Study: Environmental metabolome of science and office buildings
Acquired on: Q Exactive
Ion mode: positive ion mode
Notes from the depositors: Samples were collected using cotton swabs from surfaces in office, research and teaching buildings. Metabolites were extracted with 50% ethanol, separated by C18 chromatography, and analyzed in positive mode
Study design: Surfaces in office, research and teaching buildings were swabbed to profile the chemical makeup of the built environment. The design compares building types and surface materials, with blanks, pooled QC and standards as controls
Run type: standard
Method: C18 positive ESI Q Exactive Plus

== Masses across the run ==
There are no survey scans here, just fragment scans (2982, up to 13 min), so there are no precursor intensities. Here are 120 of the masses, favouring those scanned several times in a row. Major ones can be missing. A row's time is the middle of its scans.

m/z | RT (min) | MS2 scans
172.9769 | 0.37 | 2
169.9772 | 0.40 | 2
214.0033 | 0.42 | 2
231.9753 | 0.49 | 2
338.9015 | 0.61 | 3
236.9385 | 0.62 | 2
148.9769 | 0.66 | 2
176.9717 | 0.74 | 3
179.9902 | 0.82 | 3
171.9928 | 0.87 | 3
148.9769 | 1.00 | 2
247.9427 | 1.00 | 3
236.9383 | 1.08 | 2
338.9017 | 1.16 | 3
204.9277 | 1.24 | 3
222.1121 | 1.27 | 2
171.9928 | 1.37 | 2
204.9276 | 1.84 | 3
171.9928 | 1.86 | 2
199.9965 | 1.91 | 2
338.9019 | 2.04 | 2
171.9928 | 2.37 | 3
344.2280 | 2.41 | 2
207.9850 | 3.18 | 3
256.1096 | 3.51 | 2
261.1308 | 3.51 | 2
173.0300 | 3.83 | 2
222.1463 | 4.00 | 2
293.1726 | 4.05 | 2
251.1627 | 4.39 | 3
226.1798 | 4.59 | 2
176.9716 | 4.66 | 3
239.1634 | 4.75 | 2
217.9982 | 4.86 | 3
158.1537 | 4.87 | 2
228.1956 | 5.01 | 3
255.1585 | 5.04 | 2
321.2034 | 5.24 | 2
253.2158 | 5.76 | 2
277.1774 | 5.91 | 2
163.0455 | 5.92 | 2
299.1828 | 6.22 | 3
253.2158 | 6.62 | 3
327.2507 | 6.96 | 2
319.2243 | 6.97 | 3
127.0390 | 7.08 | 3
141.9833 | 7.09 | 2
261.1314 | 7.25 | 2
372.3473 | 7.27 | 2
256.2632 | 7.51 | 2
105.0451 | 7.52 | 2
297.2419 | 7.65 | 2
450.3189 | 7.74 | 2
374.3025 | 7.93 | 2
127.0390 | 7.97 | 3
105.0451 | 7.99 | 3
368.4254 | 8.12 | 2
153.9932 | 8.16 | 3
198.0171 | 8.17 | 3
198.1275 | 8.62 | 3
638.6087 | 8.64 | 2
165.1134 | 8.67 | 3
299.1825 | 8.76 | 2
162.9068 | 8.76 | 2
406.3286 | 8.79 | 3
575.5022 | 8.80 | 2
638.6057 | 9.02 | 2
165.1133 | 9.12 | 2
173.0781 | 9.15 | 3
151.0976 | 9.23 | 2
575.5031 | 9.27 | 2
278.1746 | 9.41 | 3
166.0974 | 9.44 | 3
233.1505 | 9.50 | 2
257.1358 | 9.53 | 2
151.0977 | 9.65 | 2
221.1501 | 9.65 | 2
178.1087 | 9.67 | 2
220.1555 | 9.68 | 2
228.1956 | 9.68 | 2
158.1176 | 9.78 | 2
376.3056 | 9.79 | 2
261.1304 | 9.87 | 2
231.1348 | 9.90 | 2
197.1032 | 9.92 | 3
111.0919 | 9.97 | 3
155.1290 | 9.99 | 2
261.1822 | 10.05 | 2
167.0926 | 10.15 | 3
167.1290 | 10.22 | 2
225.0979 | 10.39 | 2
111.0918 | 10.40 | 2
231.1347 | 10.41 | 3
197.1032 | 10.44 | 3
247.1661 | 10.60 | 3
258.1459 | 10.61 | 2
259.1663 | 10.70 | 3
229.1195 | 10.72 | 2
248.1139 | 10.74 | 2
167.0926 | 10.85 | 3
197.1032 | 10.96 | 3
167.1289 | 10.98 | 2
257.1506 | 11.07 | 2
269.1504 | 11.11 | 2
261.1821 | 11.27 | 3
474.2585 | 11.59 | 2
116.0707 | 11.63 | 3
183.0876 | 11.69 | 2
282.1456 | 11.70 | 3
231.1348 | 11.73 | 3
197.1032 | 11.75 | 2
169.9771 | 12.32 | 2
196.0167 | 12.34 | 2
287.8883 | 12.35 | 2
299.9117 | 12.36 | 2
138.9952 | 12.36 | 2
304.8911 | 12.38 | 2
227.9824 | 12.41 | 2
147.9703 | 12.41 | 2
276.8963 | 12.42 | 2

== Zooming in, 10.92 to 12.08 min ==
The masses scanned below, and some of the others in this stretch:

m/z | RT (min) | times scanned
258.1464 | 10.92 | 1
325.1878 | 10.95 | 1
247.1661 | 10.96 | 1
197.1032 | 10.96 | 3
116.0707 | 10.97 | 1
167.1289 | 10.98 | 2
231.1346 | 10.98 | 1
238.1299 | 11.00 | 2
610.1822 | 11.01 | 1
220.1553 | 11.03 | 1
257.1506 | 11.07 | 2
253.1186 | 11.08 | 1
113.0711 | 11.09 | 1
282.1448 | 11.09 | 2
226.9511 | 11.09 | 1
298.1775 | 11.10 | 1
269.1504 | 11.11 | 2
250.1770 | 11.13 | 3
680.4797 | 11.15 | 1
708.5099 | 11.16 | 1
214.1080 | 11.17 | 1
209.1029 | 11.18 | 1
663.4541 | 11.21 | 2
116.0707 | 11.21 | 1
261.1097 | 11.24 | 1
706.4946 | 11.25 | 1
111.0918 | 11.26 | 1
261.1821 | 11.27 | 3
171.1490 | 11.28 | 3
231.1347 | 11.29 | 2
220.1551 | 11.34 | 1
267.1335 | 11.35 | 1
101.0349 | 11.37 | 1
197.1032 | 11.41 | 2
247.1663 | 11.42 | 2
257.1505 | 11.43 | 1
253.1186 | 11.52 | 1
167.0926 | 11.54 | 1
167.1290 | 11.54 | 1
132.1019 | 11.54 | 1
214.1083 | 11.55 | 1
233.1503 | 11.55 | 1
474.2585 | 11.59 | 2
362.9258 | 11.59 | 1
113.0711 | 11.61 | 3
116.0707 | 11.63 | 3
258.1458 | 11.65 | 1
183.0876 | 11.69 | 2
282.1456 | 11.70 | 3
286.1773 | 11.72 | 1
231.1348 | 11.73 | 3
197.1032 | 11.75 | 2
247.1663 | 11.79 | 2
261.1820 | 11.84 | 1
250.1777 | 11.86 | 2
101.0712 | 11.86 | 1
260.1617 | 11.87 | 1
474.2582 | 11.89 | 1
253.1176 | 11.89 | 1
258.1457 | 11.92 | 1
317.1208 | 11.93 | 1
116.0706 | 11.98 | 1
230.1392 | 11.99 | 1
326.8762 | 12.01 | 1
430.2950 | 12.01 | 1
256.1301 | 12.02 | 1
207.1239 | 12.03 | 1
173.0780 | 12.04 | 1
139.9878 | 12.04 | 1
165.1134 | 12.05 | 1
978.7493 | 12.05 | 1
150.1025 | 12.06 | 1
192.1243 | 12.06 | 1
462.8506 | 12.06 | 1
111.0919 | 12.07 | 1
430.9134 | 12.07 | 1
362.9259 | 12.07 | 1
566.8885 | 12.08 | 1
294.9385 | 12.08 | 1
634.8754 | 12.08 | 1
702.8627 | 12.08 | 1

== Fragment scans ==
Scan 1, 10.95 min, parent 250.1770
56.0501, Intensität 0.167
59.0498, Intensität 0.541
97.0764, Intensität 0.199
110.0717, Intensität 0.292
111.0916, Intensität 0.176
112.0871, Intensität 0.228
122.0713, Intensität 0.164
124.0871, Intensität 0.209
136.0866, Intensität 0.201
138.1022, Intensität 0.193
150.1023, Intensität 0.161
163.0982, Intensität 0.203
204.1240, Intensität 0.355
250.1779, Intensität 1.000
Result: Best ion formula, uncertain: C13H25NNaO2+. This ion alone may not settle the call.

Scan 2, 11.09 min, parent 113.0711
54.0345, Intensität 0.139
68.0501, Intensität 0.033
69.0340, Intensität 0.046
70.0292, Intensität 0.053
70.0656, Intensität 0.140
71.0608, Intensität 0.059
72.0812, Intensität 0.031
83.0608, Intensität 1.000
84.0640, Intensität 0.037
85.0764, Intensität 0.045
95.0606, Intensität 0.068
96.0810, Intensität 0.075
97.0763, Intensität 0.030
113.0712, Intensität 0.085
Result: Mass differences fit CH2O to 83.0608, HNCO to 70.0656. C5H9N2O+; most likely C5H8N2O as [M+H]+. No structure assigned.

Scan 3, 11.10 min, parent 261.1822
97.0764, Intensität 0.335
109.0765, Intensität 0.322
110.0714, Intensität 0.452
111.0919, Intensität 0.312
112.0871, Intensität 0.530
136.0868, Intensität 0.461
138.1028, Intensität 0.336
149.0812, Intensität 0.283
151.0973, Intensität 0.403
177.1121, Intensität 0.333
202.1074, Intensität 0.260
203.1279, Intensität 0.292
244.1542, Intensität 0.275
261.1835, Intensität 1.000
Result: Small ions: 138.1028 C7H12N3+, 136.0868 C7H10N3+, 112.0871 C5H10N3+, 110.0714 C5H8N3+, 97.0764 C5H9N2+. Commonly read as 110.0714 (histidine immonium), though other structures fit. Tentative formulas, best first: C13H21N6+, score 0.25. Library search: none.

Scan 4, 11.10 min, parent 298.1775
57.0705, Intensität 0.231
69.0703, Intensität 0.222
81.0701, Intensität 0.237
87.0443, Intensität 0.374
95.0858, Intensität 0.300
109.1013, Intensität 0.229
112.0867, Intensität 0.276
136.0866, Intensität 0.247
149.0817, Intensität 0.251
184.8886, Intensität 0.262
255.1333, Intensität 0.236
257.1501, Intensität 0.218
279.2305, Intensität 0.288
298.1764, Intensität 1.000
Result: Small ions: 136.0866 C7H10N3+, 112.0867 C5H10N3+, 95.0858 C7H11+, 87.0443 C4H7O2+, 81.0701 C6H9+. No formula scored well. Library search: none.

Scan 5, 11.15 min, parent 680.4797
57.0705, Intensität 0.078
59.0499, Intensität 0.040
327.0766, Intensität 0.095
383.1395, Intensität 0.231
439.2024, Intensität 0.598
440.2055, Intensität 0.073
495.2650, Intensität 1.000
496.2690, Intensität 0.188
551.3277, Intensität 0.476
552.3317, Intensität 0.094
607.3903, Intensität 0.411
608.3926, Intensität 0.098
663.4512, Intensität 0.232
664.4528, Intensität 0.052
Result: Likely Tris(2,4-di-tert-butylphenyl)phosphate, CC(C)(C)c1ccc(OP(=O)(Oc2ccc(C(C)(C)C)cc2C(C)(C)C)Oc2ccc(C(C)(C)C)cc2C(C)(C)C)c(C(C)(C)C)c1 (C42H63O4P, [M+NH4]+). Class: Organic phosphoric acids and derivatives.
Chance of each structure for C42H63O4P [M+NH4]+:
Tris(2,4-di-tert-butylphenyl)phosphate, CC(C)(C)c1ccc(OP(=O)(Oc2ccc(C(C)(C)C)cc2C(C)(C)C)Oc2ccc(C(C)(C)C)cc2C(C)(C)C)c(C(C)(C)C)c1 86%
something else 14%

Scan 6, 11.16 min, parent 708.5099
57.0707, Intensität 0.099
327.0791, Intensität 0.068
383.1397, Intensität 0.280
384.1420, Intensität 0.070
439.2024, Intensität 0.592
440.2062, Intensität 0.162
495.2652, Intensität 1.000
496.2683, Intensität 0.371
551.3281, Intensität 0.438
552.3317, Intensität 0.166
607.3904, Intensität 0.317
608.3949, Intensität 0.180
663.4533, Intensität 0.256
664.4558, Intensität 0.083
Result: Mass differences fit C2H7N to 663.4533. Small ions: 57.0707 C4H9+. Tentative formulas, best first: C46H66N3O3+, score 0.09. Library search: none.

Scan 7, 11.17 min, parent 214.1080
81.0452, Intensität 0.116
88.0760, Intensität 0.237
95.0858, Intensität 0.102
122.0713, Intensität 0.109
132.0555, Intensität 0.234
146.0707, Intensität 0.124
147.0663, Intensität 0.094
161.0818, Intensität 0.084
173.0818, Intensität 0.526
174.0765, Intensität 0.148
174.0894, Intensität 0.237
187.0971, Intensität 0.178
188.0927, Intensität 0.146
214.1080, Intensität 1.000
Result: Mass differences fit HCN to 187.0971. Best ion formula, uncertain: C11H12N5+. The call may need more than this one scan.

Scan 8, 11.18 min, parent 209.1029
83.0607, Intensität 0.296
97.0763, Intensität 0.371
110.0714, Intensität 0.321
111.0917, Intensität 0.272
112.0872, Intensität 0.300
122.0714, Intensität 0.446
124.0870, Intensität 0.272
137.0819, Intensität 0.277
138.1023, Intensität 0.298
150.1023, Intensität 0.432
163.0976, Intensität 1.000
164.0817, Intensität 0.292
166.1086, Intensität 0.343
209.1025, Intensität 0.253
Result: Mass differences fit CH3NO to 164.0817, CH2O2 to 163.0976. Best ion formula, uncertain: C9H13N4O2+.

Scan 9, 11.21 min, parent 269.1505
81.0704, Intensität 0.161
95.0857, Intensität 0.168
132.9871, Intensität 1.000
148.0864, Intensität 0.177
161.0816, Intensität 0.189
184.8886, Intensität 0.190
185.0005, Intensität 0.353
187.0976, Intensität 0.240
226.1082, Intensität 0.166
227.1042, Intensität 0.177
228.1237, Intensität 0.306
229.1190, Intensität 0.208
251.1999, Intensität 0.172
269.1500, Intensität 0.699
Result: Mass differences fit C3H6 to 227.1042. Small ions: 148.0864 C8H10N3+, 95.0857 C7H11+, 81.0704 C6H9+. No formula scored well. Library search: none.

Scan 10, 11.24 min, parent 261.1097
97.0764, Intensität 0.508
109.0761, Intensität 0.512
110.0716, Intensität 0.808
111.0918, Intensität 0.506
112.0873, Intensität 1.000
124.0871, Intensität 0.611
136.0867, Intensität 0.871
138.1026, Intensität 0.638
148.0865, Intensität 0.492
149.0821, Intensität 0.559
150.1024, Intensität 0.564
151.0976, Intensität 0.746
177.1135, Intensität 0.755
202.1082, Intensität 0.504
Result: Tentative formulas, best first: C11H13N6O2+, score 0.55. Assuming C11H13N6O2+: assigned ions: 136.0867 C7H10N3+, 112.0873 C5H10N3+, 110.0716 C5H8N3+. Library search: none.

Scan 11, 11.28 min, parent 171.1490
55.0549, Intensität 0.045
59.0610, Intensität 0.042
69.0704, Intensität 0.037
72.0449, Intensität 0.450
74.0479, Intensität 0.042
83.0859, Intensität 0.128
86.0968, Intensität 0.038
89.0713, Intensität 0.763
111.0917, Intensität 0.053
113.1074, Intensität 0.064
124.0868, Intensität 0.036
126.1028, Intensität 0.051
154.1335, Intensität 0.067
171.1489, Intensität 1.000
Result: Fragments: 113.1074 C6H13N2+, 111.0917 C6H11N2+, 89.0713 C3H9N2O+, 83.0859 C6H11+, 72.0449 C3H6NO+, 55.0549 C4H7+. C9H19N2O+; most likely C9H18N2O as [M+H]+. No structure assigned.
Chance of each structure for C9H18N2O [M+H]+:
3-Cyclohexyl-1,1-dimethylurea, CN(C)C(=O)NC1CCCCC1 27%
something else 73%

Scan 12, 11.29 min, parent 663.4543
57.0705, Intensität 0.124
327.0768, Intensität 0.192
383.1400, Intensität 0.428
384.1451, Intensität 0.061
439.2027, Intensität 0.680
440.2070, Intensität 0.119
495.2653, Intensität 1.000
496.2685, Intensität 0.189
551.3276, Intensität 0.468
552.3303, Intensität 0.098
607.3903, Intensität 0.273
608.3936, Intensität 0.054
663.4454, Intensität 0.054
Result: Comes out with scan 5, and together they fit one molecule, C42H63O4P, as [M+NH4]+ there and [M+H]+ here. The precursor loses C4H8 (butene) to 607.3903. Level 2: Tris(2,4-di-tert-butylphenyl)phosphate | C42H63O4P | [M+H]+ | CC(C)(C)c1ccc(OP(=O)(Oc2ccc(C(C)(C)C)cc2C(C)(C)C)Oc2ccc(C(C)(C)C)cc2C(C)(C)C)c(C(C)(C)C)c1. Class: Organic phosphoric acids and derivatives.

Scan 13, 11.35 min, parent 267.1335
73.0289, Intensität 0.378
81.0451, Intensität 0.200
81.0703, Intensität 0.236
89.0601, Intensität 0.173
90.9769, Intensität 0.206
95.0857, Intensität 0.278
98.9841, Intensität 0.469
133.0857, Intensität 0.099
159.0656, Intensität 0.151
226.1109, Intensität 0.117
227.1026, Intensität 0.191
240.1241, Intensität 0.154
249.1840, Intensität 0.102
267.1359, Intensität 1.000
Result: Mass differences fit HCN to 240.1241. Best ion formula, uncertain: C13H19N2O4+. The call may need more than this one scan.
Chance of each structure for C13H18N2O4 [M+H]+:
2-(4-aminobutanoylamino)-3-(4-hydroxyphenyl)propanoic acid, NCCCC(=O)NC(Cc1ccc(O)cc1)C(=O)O 25%
CC(CC(N)=O)NC(Cc1ccc(O)cc1)C(=O)O 3%
something else 72%

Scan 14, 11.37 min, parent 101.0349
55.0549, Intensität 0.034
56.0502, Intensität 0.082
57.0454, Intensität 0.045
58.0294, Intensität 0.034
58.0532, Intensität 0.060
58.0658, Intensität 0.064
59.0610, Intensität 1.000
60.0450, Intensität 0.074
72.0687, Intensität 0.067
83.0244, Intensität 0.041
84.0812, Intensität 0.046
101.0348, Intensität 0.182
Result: Fragments: 83.0244 C3H3N2O+, 57.0454 C2H5N2+. C3H5N2O2+; most likely C3H4N2O2 as [M+H]+. No structure assigned. Some main peaks are unassigned, so the spectrum may be mixed.

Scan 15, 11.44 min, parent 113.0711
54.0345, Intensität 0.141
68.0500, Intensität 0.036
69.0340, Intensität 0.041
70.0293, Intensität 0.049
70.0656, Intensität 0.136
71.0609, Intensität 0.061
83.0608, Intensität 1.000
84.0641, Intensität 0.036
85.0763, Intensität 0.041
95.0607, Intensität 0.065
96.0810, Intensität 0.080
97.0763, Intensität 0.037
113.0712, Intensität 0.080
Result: Mass differences fit CH2O to 83.0608, HNCO to 70.0656. Peaks explained: 83.0608 C4H7N2+, 70.0656 C4H8N+, 54.0345 C3H4N+. C5H9N2O+; most likely C5H8N2O as [M+H]+. No structure assigned.

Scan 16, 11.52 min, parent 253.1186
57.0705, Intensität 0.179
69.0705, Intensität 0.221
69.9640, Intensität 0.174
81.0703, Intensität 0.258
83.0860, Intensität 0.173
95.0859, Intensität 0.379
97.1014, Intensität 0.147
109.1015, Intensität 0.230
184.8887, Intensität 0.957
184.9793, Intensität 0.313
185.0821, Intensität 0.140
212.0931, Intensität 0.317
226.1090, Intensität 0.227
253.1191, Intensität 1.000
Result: Mass differences fit HCN to 226.1090. Best ion formula, uncertain: C12H17N2O4+. The call may need more than this one scan.

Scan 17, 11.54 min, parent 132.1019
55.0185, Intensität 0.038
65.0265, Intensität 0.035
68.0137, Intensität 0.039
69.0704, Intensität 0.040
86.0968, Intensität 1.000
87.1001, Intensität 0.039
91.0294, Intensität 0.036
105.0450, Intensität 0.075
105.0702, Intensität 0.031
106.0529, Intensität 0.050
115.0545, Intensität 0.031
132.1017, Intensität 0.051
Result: Mass differences fit CH2O2 to 86.0968. Tentatively Leucine, CC(C)CC(N)C(=O)O or a related isomer (C6H13NO2, [M+H]+). Class: Carboxylic acids and derivatives. This scan alone may not settle the call.

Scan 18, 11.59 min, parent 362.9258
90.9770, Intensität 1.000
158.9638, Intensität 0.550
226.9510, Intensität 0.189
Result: Likely salt cluster ion.

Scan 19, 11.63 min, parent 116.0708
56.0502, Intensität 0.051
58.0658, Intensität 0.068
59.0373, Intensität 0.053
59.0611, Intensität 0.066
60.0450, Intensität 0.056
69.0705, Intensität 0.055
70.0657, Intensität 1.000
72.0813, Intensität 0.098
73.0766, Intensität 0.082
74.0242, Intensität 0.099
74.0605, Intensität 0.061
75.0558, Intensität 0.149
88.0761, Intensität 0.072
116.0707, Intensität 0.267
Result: Mass differences fit CH2O2 to 70.0657. Tentatively Proline, O=C(O)C1CCCN1 (C5H9NO2, [M+H]+).
Chance of each structure for C5H9NO2 [M+H]+:
Proline, O=C(O)C1CCCN1 64%
2-(prop-1-enylamino)acetic acid, CC=CNCC(=O)O 5%
something else 31%

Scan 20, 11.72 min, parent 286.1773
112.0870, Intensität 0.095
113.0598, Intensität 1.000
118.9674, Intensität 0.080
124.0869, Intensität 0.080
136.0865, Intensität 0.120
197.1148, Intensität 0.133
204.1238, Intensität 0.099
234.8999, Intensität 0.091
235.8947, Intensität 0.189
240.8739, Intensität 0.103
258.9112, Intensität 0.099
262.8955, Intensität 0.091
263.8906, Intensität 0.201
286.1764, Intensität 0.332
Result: Small ions: 136.0865 C7H10N3+, 124.0869 C6H10N3+, 113.0598 C6H9O2+, 112.0870 C5H10N3+. Tentative formulas, best first: C13H24N3O4+, score 0.16. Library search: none.

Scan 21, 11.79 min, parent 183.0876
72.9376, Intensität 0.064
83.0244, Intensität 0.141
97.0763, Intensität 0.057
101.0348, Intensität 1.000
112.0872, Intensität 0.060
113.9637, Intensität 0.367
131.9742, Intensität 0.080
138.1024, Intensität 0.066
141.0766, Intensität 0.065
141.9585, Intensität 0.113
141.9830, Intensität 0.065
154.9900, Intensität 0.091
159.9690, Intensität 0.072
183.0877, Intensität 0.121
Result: Best ion formula, uncertain: C7H11N4O2+.

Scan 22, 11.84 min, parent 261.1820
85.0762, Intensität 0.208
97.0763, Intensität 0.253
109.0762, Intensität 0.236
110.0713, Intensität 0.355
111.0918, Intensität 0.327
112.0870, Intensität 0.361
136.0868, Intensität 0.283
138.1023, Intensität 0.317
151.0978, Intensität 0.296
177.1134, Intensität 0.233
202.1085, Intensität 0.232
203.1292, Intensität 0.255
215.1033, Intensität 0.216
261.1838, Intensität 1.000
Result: Mass differences fit C3H9N to 202.1085. Tentative formulas, best first: C13H21N6+, score 0.68. Assuming C13H21N6+: peaks explained: 112.0870 C5H10N3+, 110.0713 C5H8N3+. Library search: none.

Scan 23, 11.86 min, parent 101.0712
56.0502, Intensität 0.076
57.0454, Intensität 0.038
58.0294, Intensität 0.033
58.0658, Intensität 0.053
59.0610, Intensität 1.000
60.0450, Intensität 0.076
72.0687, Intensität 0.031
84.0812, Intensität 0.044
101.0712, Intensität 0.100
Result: Mass differences fit C2H2O to 59.0610. C4H9N2O+; most likely C4H8N2O as [M+H]+. No structure assigned.

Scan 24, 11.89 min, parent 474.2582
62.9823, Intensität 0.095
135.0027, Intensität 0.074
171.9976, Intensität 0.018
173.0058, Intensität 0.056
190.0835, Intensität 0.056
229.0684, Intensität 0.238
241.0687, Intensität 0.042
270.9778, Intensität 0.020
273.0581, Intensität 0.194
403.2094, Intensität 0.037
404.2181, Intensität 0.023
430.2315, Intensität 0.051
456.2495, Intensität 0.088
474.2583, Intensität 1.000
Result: Mass differences fit H2O to 456.2495. No formula scored well. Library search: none.

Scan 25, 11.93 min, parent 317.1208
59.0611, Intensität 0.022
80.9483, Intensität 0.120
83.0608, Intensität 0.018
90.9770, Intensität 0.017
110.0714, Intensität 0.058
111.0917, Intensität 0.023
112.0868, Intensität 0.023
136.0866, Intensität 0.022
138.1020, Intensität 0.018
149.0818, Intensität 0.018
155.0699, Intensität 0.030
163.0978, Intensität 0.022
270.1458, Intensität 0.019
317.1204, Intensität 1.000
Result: Small ions: 136.0866 C7H10N3+, 112.0868 C5H10N3+, 111.0917 C6H11N2+, 110.0714 C5H8N3+, 59.0611 C2H7N2+. Commonly read as 110.0714 (histidine immonium), though other structures fit. No formula scored well. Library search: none.

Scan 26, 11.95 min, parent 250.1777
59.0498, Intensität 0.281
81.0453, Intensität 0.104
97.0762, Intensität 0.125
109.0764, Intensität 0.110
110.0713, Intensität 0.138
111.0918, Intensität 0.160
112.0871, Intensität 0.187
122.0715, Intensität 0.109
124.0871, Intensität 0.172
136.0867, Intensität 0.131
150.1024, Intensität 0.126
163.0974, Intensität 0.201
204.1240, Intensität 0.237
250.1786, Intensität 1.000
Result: Small ions: 59.0498 C3H7O+. No formula scored well. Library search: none.

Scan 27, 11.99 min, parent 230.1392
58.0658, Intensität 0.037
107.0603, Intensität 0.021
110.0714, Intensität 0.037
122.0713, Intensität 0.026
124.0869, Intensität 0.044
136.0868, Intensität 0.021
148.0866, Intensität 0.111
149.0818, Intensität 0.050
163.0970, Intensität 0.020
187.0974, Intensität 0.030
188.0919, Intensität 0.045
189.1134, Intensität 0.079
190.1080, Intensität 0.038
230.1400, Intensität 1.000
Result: Mass differences fit C3H6 to 188.0919. Best ion formula, uncertain: C12H16N5+. This ion alone may not settle the call.

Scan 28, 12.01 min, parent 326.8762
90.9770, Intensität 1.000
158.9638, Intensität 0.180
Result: Likely inorganic or metal-containing ion.

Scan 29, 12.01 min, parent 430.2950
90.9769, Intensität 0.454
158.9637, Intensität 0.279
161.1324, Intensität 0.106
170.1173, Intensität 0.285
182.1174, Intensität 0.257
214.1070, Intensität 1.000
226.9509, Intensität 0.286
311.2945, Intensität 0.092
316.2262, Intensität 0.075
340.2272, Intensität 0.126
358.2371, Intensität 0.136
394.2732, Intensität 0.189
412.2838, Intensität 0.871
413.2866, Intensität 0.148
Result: Tentatively CCC(C)c1c(O)c(C(=O)C2C3C(C)CC(C)CC3C=CC2C2(C)OC2C)c(O)n1C or a related isomer (C26H39NO4, [M+H]+).
Chance of each structure for C26H39NO4 [M+H]+:
CCC(C)c1c(O)c(C(=O)C2C3C(C)CC(C)CC3C=CC2C2(C)OC2C)c(O)n1C 27%
C=C(C(C)O)C1C=CC2CC(C)CC(C)C2C1C(O)=C1C(=O)C(C(C)CC)N(C)C1=O 8%
CC1=CC2CC(C)CC(C)C2C(C(=O)C2=C(O)C(C(C)C)N(C)C2=O)C1C1(C)OC1C 4%
something else 61%

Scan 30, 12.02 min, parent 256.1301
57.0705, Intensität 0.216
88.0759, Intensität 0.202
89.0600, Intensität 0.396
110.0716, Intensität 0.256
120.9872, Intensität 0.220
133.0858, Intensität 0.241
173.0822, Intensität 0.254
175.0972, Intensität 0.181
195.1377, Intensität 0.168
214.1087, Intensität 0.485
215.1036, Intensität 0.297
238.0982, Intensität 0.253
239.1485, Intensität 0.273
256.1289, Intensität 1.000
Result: Mass differences fit C6H10O4 to 110.0716. Small ions: 89.0600 C4H9O2+, 88.0759 C4H10NO+, 57.0705 C4H9+. Commonly read as 89.0600 (polyethylene glycol unit), though other structures fit. No formula scored well. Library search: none.

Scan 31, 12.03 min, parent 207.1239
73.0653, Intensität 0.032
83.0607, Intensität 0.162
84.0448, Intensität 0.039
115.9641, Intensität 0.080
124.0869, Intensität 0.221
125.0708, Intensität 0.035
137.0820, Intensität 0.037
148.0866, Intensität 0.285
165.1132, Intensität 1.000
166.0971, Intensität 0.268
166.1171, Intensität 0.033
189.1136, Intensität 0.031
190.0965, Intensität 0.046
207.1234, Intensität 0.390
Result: Mass differences fit C2H2O to 165.1132. C10H15N4O+; most likely C10H14N4O as [M+H]+. No structure assigned.

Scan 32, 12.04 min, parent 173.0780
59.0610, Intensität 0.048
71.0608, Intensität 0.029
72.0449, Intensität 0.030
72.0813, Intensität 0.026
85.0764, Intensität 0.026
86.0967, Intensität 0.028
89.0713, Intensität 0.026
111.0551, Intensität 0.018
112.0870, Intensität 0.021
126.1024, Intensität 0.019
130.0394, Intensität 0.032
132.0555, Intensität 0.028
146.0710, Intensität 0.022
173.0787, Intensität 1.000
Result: Small ions: 112.0870 C5H10N3+, 111.0551 C5H7N2O+. No formula scored well. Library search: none.

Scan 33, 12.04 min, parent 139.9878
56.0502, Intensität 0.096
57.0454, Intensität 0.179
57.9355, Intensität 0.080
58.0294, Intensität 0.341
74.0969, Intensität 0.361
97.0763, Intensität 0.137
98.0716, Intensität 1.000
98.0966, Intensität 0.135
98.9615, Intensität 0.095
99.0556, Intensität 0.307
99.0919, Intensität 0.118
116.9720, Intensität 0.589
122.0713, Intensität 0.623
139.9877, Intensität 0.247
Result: Likely inorganic or metal-containing ion. This scan alone may not settle the call.

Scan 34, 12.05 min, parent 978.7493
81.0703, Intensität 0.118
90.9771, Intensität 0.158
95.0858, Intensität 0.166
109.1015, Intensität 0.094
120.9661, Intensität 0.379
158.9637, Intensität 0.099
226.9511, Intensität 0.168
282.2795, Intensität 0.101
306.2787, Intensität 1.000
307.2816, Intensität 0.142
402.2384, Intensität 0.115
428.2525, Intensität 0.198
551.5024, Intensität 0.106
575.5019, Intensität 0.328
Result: Small ions: 109.1015 C8H13+, 95.0858 C7H11+, 81.0703 C6H9+. No formula scored well. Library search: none.

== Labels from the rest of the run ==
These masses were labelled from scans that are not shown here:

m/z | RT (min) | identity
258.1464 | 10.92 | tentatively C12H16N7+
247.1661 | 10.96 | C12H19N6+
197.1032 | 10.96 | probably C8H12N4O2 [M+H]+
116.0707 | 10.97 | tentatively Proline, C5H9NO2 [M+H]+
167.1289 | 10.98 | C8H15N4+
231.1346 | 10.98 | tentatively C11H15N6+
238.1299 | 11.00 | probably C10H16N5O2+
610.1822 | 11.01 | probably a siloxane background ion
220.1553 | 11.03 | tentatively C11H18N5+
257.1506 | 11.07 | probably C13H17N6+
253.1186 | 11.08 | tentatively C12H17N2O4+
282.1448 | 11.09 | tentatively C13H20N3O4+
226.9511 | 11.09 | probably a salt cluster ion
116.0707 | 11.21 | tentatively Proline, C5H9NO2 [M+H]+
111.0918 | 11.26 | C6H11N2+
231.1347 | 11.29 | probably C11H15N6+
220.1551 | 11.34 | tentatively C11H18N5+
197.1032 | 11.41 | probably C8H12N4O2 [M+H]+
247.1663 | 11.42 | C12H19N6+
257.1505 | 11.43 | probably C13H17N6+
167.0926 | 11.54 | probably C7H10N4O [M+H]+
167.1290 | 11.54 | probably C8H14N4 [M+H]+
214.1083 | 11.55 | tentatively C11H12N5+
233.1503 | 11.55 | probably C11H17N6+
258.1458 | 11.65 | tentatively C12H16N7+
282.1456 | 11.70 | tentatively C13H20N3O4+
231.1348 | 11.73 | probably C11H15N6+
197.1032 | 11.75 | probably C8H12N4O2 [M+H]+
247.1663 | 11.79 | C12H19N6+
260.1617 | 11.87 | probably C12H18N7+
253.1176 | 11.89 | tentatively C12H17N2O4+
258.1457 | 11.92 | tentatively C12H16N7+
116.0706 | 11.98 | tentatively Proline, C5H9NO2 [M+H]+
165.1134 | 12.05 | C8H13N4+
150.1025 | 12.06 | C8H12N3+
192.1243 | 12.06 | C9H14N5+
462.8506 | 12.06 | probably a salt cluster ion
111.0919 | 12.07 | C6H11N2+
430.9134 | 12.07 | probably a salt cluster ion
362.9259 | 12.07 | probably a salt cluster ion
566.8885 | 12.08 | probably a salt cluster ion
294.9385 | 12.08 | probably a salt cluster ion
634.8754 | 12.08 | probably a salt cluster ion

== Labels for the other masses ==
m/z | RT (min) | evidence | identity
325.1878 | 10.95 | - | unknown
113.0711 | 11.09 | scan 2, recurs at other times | probably C5H8N2O [M+H]+ (perhaps background, or a peak's tail)
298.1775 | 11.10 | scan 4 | unknown
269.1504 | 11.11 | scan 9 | unknown
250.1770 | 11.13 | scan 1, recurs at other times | tentatively C13H25NNaO2+ (perhaps background, or a peak's tail)
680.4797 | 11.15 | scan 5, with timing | probably [M+NH4]+ of the molecule that gives 663.4541 (putatively Tris(2,4-di-tert-butylphenyl)phosphate), usually a lab contaminant
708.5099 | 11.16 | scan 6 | unknown
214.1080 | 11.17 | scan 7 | tentatively C11H12N5+
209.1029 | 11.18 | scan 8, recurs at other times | tentatively C9H13N4O2+ (perhaps background, or a peak's tail)
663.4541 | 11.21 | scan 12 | putatively Tris(2,4-di-tert-butylphenyl)phosphate, C42H63O4P [M+H]+, usually a lab contaminant
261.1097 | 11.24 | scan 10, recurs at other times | unknown (perhaps background, or a peak's tail)
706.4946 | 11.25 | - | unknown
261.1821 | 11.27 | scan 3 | unknown
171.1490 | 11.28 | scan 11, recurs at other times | probably C9H18N2O [M+H]+ (perhaps background, or a peak's tail)
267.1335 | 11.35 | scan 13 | tentatively C13H19N2O4+
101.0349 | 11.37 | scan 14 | probably C3H4N2O2 [M+H]+ (the spectrum may be mixed)
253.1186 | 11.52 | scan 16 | tentatively C12H17N2O4+
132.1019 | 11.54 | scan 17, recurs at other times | tentatively Leucine or an isomer, C6H13NO2 [M+H]+ (perhaps background, or a peak's tail)
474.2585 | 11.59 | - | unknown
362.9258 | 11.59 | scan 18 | probably a salt cluster ion
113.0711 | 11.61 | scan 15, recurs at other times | probably C5H8N2O [M+H]+ (perhaps background, or a peak's tail)
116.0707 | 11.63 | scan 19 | tentatively Proline, C5H9NO2 [M+H]+
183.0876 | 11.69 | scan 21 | tentatively C7H11N4O2+
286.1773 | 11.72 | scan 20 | unknown
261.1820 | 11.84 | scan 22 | unknown
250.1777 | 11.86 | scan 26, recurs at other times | unknown (perhaps background, or a peak's tail)
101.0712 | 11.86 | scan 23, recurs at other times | probably C4H8N2O [M+H]+ (perhaps background, or a peak's tail)
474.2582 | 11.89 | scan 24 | unknown
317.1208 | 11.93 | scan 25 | unknown
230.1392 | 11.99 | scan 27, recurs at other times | tentatively C12H16N5+ (perhaps background, or a peak's tail)
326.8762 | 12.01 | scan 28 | probably an inorganic or metal-containing ion
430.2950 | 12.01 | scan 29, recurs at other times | tentatively CCC(C)c1c(O)c(C(=O)C2C3C(C)CC(C)CC3C=CC2C2(C)OC2C)c(O)n1C or an isomer, C26H39NO4 [M+H]+ (perhaps background, or a peak's tail)
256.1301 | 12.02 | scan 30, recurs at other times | unknown (perhaps background, or a peak's tail)
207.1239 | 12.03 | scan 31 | probably C10H14N4O [M+H]+
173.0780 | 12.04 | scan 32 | unknown
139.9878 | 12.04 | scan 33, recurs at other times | probably an inorganic or metal-containing ion (perhaps background, or a peak's tail)
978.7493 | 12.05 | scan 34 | unknown
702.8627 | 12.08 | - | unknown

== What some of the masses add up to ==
- At 11.21 min, 2 masses probably come from one molecule, putatively Tris(2,4-di-tert-butylphenyl)phosphate (C42H63O4P), usually a lab contaminant: 663.4541 [M+H]+ and 680.4797 [M+NH4]+.